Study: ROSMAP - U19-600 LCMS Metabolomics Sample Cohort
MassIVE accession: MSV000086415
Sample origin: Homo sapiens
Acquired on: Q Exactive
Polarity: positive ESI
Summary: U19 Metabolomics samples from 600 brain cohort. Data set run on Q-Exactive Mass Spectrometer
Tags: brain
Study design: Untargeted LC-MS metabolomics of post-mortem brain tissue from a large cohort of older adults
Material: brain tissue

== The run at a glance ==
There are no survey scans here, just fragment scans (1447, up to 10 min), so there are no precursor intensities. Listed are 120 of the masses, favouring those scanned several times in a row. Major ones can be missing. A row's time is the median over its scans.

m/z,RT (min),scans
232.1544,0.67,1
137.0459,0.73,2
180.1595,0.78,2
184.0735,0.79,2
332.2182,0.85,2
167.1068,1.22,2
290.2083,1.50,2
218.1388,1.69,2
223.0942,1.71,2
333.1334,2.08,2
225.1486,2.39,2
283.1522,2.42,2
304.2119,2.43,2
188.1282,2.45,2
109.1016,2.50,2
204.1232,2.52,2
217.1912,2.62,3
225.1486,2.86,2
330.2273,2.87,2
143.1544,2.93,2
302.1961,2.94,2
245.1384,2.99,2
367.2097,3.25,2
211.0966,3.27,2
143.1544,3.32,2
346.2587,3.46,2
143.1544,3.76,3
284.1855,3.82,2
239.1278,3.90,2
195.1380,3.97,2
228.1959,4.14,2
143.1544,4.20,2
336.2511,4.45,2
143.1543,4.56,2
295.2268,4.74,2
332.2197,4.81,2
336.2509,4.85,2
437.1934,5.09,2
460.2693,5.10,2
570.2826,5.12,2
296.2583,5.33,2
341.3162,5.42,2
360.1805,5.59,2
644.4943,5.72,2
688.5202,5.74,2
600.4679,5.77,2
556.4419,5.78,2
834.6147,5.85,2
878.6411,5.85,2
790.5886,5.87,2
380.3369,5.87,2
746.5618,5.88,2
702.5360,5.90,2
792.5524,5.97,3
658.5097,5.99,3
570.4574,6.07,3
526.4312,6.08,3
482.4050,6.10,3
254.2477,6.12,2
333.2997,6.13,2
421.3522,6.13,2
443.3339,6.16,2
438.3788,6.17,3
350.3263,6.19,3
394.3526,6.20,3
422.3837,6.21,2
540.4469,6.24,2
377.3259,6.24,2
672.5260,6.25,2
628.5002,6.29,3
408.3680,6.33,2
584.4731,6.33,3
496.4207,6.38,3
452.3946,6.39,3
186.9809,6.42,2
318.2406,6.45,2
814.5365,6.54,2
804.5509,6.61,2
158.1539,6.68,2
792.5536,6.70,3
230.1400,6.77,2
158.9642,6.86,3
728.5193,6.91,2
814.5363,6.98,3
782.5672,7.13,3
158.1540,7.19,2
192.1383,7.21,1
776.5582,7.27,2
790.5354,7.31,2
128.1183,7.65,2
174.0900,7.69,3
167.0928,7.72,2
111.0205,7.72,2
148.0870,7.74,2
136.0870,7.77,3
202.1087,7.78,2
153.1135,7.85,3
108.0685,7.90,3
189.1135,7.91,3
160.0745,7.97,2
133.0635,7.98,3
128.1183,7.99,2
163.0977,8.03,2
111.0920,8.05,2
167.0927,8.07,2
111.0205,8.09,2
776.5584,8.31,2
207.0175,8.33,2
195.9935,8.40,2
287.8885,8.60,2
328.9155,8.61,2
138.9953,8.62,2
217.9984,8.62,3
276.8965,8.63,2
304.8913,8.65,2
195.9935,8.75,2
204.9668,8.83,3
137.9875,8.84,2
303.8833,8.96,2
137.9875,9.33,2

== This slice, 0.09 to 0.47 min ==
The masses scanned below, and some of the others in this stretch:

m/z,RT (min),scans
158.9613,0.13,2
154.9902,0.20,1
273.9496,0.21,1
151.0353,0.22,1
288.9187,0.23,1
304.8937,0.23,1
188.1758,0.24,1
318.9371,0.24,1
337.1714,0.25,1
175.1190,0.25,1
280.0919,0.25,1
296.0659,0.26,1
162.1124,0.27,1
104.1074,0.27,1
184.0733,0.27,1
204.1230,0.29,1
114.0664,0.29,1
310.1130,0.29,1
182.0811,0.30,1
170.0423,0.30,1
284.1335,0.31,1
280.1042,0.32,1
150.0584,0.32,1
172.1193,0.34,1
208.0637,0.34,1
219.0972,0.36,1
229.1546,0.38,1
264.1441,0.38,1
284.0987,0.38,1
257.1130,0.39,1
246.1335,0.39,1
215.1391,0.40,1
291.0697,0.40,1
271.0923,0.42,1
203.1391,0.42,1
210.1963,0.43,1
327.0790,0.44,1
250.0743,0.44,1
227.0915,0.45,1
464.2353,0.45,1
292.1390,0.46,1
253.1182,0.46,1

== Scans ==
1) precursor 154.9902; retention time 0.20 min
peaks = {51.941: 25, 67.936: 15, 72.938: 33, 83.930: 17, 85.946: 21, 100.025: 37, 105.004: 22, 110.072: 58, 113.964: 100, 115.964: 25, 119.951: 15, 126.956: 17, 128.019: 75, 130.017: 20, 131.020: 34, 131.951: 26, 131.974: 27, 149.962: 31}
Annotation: Reads as inorganic or metal-containing ion. A better scan would help confirm this. Estimated probability 0.78.

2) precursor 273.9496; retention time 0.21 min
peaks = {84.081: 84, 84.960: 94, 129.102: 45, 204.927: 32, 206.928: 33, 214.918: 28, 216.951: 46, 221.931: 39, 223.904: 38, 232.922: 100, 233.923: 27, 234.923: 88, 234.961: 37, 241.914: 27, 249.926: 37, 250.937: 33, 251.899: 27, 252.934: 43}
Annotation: Reads as inorganic or metal-containing ion. Estimated probability 0.80.

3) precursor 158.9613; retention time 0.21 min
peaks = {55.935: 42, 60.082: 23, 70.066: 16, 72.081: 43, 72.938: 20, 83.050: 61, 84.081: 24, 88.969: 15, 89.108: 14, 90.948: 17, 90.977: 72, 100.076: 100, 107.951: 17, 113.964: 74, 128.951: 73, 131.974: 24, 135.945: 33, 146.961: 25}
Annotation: Reads as salt cluster ion. A better scan would help confirm this. Estimated probability 0.78.

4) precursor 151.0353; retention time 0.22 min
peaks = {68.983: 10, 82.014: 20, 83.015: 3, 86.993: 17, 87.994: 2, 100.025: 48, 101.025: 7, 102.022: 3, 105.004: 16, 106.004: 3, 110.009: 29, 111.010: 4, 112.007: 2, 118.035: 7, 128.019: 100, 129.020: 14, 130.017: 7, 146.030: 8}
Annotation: Likely magnesium adduct ion: MgC5H7N2O2+. Estimated probability 0.79.

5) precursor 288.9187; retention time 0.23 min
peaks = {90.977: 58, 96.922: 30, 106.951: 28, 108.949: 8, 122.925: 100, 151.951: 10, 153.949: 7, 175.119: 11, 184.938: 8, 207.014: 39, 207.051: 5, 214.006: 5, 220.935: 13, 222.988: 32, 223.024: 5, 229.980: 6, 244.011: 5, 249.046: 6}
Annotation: Reads as inorganic or metal-containing ion. Estimated probability 0.80.

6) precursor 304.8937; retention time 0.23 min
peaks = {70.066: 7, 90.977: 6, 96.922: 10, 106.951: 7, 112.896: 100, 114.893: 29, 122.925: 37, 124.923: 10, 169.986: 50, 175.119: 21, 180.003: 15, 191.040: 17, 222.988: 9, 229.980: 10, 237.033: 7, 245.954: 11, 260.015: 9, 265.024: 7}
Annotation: Reads as inorganic or metal-containing ion. A better scan would help confirm this. Estimated probability 0.75.

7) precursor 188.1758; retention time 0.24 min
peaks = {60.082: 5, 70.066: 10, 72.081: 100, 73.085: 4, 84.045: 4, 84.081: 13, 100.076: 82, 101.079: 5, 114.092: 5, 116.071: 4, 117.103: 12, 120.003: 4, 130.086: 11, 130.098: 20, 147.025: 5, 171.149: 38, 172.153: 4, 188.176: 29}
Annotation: [M+H]+ of C9H21N3O, probably N1-Acetylspermidine, CC(=O)NCCCNCCCCN. Estimated probability 0.78.
Peaks: 60.082: C3H10N+; 70.066: C4H8N+; 72.081: C4H10N+ from *CCCCN; 84.045: C4H6NO+; 84.081: C5H10N+; 100.076: C5H10NO+ from *CCCNC(C)=O; 114.092: C6H12NO+ (C3H10N2 lost); 117.103: C5H13N2O+ from *NCCCNC(C)=O; 130.098: C5H12N3O+ (C4H10 lost); 171.149: C9H19N2O+ (NH3 lost); 188.176: C9H22N3O+ precursor
Chance of each structure for C9H21N3O [M+H]+: 78% N1-Acetylspermidine, CC(=O)NCCCNCCCCN; 3% N8-Acetylspermidine, CC(=O)NCCCCNCCCN; 19% other

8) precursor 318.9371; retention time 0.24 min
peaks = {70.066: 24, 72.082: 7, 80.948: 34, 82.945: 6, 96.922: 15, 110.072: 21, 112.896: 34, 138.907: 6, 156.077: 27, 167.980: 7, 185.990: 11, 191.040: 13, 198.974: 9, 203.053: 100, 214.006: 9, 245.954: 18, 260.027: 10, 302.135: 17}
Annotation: Small ions: 110.072 C5H8N3+. Commonly read as 110.072 (histidine immonium), though other structures fit. No confident formula. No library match.

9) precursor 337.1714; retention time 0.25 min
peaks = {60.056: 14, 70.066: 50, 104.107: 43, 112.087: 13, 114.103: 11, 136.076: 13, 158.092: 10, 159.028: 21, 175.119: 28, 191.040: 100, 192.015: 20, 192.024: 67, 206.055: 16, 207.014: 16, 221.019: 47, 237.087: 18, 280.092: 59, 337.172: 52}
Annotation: Ion formula C12H25N4O7+; adduct and structure open. A better scan would help confirm this.

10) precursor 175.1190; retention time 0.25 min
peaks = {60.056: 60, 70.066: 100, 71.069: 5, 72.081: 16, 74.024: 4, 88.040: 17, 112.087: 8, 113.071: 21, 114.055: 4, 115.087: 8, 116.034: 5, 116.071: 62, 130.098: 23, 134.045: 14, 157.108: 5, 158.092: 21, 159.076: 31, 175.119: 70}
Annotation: Tentatively Arginine, NC(N)=NCCCC(N)C(=O)O (C6H14N4O2, [M+H]+). Estimated probability 0.67. Class: Carboxylic acids and derivatives.
Peaks: 70.066: C4H8N+; 72.081: C4H10N+; 74.024: C2H4NO2+; 88.040: C3H6NO2+ (C3H9N3 lost); 112.087: C5H10N3+ (CH5NO2 lost); 113.071: C5H9N2O+ (CH6N2O lost); 115.087: C5H11N2O+ (CH4N2O lost); 116.071: C5H10NO2+ (CH5N3 lost); 130.098: C5H12N3O+ (CH3NO lost); 157.108: C6H13N4O+ (H2O lost); 158.092: C6H12N3O2+ (NH3 lost); 175.119: C6H15N4O2+ precursor
Chance of each structure for C6H14N4O2 [M+H]+: 67% Arginine, NC(N)=NCCCC(N)C(=O)O; 33% other

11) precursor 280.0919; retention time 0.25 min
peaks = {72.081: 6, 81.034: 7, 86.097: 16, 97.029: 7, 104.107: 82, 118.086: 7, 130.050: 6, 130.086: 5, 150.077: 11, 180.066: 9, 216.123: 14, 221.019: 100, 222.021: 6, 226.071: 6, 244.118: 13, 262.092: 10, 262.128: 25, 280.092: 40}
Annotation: [M+Na]+ of C8H20NO6P, probably Glycero-3-phosphocholine, C[N+](C)(C)CCOP(=O)([O-])OCC(O)CO. Estimated probability 0.79. Class: Glycerophospholipids.
Peaks: 72.081: C4H10N+; 81.034: C5H5O+; 86.097: C5H12N+; 97.029: C5H5O2+; 104.107: C5H14NO+ choline; 118.086: C5H12NO2+; 130.050: C5H8NO3+; 130.086: C6H12NO2+; 221.019: C5H11NaO6P+ from *CCOP(=O)([O-])OCC(O)CO; 280.092: C8H20NNaO6P+ precursor
Chance of each structure for C8H20NO6P [M+Na]+: 79% Glycero-3-phosphocholine, C[N+](C)(C)CCOP(=O)([O-])OCC(O)CO; 21% other

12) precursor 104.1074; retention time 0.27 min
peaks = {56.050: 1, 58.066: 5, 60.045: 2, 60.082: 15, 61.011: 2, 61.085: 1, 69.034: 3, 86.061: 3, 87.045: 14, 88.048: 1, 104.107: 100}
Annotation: C5H14NO, seen as [M]+; assigned to Choline, C[N+](C)(C)CCO.

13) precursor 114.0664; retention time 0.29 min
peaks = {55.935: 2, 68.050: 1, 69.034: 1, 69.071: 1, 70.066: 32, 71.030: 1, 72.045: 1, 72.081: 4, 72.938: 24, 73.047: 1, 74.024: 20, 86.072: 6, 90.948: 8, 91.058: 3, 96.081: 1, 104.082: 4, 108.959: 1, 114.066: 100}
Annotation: Ion formula C4H8N3O+; adduct and structure open.

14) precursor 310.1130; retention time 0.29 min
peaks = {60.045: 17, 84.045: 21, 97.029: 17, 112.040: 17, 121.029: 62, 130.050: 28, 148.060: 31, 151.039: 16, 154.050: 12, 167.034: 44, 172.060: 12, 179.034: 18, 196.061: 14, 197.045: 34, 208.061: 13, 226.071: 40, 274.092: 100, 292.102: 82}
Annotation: Tentatively N-acetylneuraminate, CC(=O)NC1C(O)CC(O)(C(=O)O)OC1C(O)C(O)CO (C11H19NO9, [M+H]+). Estimated probability 0.63. Class: Organooxygen compounds.
Peaks: 60.045: C2H6NO+; 84.045: C4H6NO+; 97.029: C5H5O2+; 112.040: C5H6NO2+; 121.029: C7H5O2+; 130.050: C5H8NO3+; 148.060: C5H10NO4+; 151.039: C8H7O3+; 154.050: C7H8NO3+; 167.034: C8H7O4+; 172.060: C7H10NO4+; 179.034: C9H7O4+; 196.061: C9H10NO4+; 197.045: C9H9O5+; 208.061: C10H10NO4+; 226.071: C10H12NO5+; 274.092: C11H16NO7+ (2 H2O lost); 292.102: C11H18NO8+ (H2O lost)
Chance of each structure for C11H19NO9 [M+H]+: 63% N-acetylneuraminate, CC(=O)NC1C(O)CC(O)(C(=O)O)OC1C(O)C(O)CO; 8% Aceneuramic acid, CC(=O)NC(C(O)CC(=O)C(=O)O)C(O)C(O)C(O)CO; 4% CC(=O)NC(C(O)C(O)CO)C1OC(O)(C(=O)O)CC1O; 3% CC(=O)NC1C(O)CC2(OC1C(O)C(O)CO)OC2(O)O; 22% other

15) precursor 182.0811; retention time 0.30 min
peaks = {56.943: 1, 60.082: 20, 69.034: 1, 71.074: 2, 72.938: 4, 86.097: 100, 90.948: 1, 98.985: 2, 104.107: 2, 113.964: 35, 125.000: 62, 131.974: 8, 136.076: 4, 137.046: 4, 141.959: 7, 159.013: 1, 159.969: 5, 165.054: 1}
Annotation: Ion formula C9H12NO3+; adduct and structure open.

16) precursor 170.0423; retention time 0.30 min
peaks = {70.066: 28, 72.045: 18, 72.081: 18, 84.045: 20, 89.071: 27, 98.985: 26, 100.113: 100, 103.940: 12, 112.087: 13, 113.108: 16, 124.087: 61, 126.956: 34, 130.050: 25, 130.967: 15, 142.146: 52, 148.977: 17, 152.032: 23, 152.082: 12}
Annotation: Ion C5H9NNaO4+, likely [M+Na]+ of C5H9NO4; structure open. Some main peaks are unassigned, so the spectrum may be mixed.

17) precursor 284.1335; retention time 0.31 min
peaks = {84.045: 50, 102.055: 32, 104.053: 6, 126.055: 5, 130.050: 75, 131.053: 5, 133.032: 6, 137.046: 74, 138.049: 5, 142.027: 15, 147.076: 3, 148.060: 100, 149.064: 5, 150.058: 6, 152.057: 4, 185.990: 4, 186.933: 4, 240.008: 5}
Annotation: Small ions: 148.060 C5H10NO4+, 137.046 C5H5N4O+, 130.050 C5H8NO3+, 126.055 C6H8NO2+, 102.055 C4H8NO2+, 84.045 C4H6NO+. Commonly read as 84.045 (glutamate or glutamine fragment), though other structures fit. No confident formula. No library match.

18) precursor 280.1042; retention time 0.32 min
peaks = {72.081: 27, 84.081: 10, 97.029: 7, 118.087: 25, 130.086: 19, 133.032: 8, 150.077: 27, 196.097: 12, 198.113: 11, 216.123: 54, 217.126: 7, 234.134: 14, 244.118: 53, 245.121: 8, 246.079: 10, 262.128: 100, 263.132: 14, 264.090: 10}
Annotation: Best ion formula, uncertain: C10H19N2O5S+. What was isolated is the M+1 isotope of that ion.

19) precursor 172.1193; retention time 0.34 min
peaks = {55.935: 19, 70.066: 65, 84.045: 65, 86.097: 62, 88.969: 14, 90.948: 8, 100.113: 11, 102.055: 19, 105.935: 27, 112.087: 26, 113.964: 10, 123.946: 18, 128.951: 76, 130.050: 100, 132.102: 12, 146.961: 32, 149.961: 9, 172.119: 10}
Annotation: Best ion formula, uncertain: C6H14N5O+. A better scan would help confirm this. Some main peaks are unassigned, so the spectrum may be mixed.

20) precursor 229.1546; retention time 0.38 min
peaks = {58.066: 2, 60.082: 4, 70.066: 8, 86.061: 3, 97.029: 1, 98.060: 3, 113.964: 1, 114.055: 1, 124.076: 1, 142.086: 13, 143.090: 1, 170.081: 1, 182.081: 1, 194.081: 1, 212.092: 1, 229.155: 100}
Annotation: [M]+ of C11H21N2O3, probably Tmap, CC(C(=O)N1CCCC1C(=O)[O-])[N+](C)(C)C. Estimated probability 0.79.
Peaks: 58.066: C3H8N+; 60.082: C3H10N+ protonated trimethylamine; 70.066: C4H8N+ pyrrolinium (proline/pyrrolidine immonium); 86.061: C4H8NO+; 97.029: C5H5O2+; 98.060: C5H8NO+; 114.055: C5H8NO2+; 124.076: C7H10NO+; 142.086: C7H12NO2+ (C4H9NO lost); 170.081: C8H12NO3+ (C3H9N lost); 229.155: C11H21N2O3+ precursor
Chance of each structure for C11H20N2O3 [M]+: 79% Tmap, CC(C(=O)N1CCCC1C(=O)[O-])[N+](C)(C)C; 21% other

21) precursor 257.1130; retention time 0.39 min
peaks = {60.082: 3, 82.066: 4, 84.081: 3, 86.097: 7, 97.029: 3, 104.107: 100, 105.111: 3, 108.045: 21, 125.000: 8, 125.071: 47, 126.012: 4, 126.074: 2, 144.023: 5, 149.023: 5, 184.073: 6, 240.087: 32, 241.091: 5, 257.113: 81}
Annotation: Tentatively 1-(beta-Ribofuranosyl)-1,4-dihydronicotinamide, NC(=O)C1=CN(C2OC(CO)C(O)C2O)C=CC1 (C11H16N2O5, [M+H]+). Estimated probability 0.61.
Peaks: 86.097: C5H12N+; 104.107: C5H14NO+; 108.045: C6H6NO+; 125.071: C6H9N2O+; 149.023: C8H5O3+; 240.087: C11H14NO5+ (NH3 lost); 257.113: C11H17N2O5+ precursor
Chance of each structure for C11H16N2O5 [M+H]+: 61% 1-(beta-Ribofuranosyl)-1,4-dihydronicotinamide, NC(=O)C1=CN(C2OC(CO)C(O)C2O)C=CC1; 39% other

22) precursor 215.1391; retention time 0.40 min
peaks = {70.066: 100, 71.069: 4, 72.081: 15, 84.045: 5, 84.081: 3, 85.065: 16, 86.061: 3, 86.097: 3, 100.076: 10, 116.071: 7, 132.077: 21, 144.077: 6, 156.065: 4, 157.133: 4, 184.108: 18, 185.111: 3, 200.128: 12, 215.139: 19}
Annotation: Tentatively H-Pro-Val-OH, CC(C)C(NC(=O)C1CCCN1)C(=O)O or a related isomer (C10H18N2O3, [M+H]+). Estimated probability 0.51. Class: Carboxylic acids and derivatives.
Peaks: 70.066: C4H8N+; 72.081: C4H10N+; 84.045: C4H6NO+; 85.065: C5H9O+; 100.076: C5H10NO+; 116.071: C5H10NO2+ (C5H9NO lost); 156.065: C7H10NO3+ (C3H9N lost); 215.139: C10H19N2O3+ precursor

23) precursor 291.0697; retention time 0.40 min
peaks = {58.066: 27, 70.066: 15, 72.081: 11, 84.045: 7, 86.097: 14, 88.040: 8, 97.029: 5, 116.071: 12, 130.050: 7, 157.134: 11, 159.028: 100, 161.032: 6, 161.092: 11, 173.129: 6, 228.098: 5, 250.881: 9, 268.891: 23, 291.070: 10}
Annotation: Tentatively Inosine, O=c1nc[nH]c2c1ncn2C1OC(CO)C(O)C1O or a related isomer (C10H12N4O5, [M+Na]+). A better scan would help confirm this. Estimated probability 0.53.
Peaks: 58.066: C3H8N+; 70.066: C4H8N+; 72.081: C4H10N+; 84.045: C4H6NO+; 88.040: C3H6NO2+; 97.029: C5H5O2+; 116.071: C5H10NO2+; 130.050: C5H8NO3+; 159.028: C5H4N4NaO+; 291.070: C10H12N4NaO5+ precursor
Chance of each structure for C10H12N4O5 [M+Na]+: 25% Inosine, O=c1nc[nH]c2c1ncn2C1OC(CO)C(O)C1O; 3% O=C1N=CN=C2C1C=NN2C1OC(CO)C(O)C1O; 72% other

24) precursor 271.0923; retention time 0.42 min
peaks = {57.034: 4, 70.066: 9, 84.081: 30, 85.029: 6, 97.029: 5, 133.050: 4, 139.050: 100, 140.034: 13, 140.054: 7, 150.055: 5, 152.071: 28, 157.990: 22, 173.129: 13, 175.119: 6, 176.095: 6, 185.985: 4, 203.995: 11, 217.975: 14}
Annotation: Ion C11H15N2O6+, likely [M+H]+ of C11H14N2O6; structure open. Estimated probability 0.80.
Peaks: 70.066: C4H8N+; 84.081: C5H10N+; 85.029: C4H5O2+; 97.029: C5H5O2+; 133.050: C5H9O4+; 139.050: C6H7N2O2+; 140.034: C6H6NO3+; 150.055: C8H8NO2+; 152.071: C8H10NO2+
Chance of each structure for C11H14N2O6 [M+H]+: 13% 1 Beta-ribofuranosylpyridin-4-one 3-carboxamide, NC(=O)c1cn(C2OC(CO)C(O)C2O)ccc1=O; 87% other

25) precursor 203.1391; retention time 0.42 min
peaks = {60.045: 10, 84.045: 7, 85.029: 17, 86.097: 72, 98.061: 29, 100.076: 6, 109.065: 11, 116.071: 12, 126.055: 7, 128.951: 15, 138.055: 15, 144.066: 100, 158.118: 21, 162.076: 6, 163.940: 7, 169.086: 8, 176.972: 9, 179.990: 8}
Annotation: Best ion formula, uncertain: C9H19N2O3+. Estimated probability 0.78.
Peaks: 60.045: C2H6NO+; 84.045: C4H6NO+; 85.029: C4H5O2+; 86.097: C5H12N+; 98.061: C5H8NO+; 100.076: C5H10NO+; 109.065: C7H9O+; 116.071: C5H10NO2+ (C4H9NO lost); 126.055: C6H8NO2+; 144.066: C6H10NO3+ (C3H9N lost); 158.118: C8H16NO2+ (CH3NO lost)

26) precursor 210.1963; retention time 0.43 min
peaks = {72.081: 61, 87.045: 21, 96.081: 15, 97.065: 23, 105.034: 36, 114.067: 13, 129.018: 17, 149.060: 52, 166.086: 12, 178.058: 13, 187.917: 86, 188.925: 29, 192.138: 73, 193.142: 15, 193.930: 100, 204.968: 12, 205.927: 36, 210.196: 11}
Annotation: Best ion formula, uncertain: C12H24N3+. This spectrum alone may not be enough to confirm it. Some main peaks are unassigned, so the spectrum may be mixed.

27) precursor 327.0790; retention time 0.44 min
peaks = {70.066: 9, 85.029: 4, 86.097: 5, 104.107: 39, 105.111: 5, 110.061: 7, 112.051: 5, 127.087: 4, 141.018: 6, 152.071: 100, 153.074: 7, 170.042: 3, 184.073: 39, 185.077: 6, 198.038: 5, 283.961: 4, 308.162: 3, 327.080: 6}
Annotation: Small ions: 141.018 C6H5O4+, 110.061 C6H8NO+, 104.107 C5H14NO+, 86.097 C5H12N+. Commonly read as 104.107 (choline), though other structures fit. Tentative formulas, best first: C11H16N2NaO8+ 0.09. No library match.

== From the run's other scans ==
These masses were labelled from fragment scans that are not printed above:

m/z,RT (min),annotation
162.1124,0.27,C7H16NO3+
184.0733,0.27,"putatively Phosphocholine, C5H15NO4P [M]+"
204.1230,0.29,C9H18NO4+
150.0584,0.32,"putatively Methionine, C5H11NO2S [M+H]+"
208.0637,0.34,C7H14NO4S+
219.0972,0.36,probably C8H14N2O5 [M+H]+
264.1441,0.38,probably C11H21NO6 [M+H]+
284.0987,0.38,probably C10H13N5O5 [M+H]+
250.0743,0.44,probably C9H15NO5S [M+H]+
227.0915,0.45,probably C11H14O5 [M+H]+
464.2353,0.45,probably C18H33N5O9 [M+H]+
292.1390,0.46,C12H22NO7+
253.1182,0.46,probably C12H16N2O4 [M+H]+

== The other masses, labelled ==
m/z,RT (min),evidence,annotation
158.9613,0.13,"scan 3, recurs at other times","probably a salt cluster ion (perhaps background, or a peak's tail)"
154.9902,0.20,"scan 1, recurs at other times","probably an inorganic or metal-containing ion (perhaps background, or a peak's tail)"
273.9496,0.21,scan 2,probably an inorganic or metal-containing ion
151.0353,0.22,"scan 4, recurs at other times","probably a magnesium adduct ion (perhaps background, or a peak's tail)"
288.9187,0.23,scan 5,probably an inorganic or metal-containing ion
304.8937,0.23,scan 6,probably an inorganic or metal-containing ion
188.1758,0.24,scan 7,"likely N1-Acetylspermidine, C9H21N3O [M+H]+"
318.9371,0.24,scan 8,unassigned
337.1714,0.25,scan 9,probably C12H25N4O7+
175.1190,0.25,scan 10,"tentatively Arginine, C6H14N4O2 [M+H]+"
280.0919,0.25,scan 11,"likely Glycero-3-phosphocholine, C8H20NO6P [M+Na]+"
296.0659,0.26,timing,probably [M+K]+ of the molecule that gives 280.0919 (likely Glycero-3-phosphocholine)
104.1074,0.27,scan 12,"likely Choline, C5H14NO [M]+"
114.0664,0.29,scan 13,probably C4H8N3O+
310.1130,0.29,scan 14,"tentatively N-acetylneuraminate, C11H19NO9 [M+H]+"
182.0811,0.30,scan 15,probably C9H12NO3+
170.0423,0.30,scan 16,probably C5H9NO4 [M+Na]+ (the spectrum may be mixed)
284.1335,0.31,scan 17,unassigned
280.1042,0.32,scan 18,perhaps an isotope peak of C10H19N2O5S+
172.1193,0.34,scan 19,tentatively C6H14N5O+ (the spectrum may be mixed)
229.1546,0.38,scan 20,"likely Tmap, C11H21N2O3 [M]+"
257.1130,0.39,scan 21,"tentatively 1-(beta-Ribofuranosyl)-1,4-dihydronicotinamide, C11H16N2O5 [M+H]+"
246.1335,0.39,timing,probably [M+H-H2O]+ of the molecule that gives 264.1441 (C11H21NO6)
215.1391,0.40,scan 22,"tentatively H-Pro-Val-OH or an isomer, C10H18N2O3 [M+H]+"
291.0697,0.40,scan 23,"tentatively Inosine or an isomer, C10H12N4O5 [M+Na]+"
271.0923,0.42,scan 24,probably C11H14N2O6 [M+H]+
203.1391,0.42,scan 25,tentatively C9H19N2O3+
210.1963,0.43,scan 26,tentatively C12H24N3+ (the spectrum may be mixed)
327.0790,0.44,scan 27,unassigned

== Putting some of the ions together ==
- At 0.25 min, 2 masses probably come from one molecule, likely Glycero-3-phosphocholine (C8H20NO6P): 280.0919 [M+Na]+ and 296.0659 [M+K]+.
- At 0.38 min, 2 masses probably come from one molecule, C11H21NO6: 264.1441 [M+H]+ and 246.1335 [M+H-H2O]+.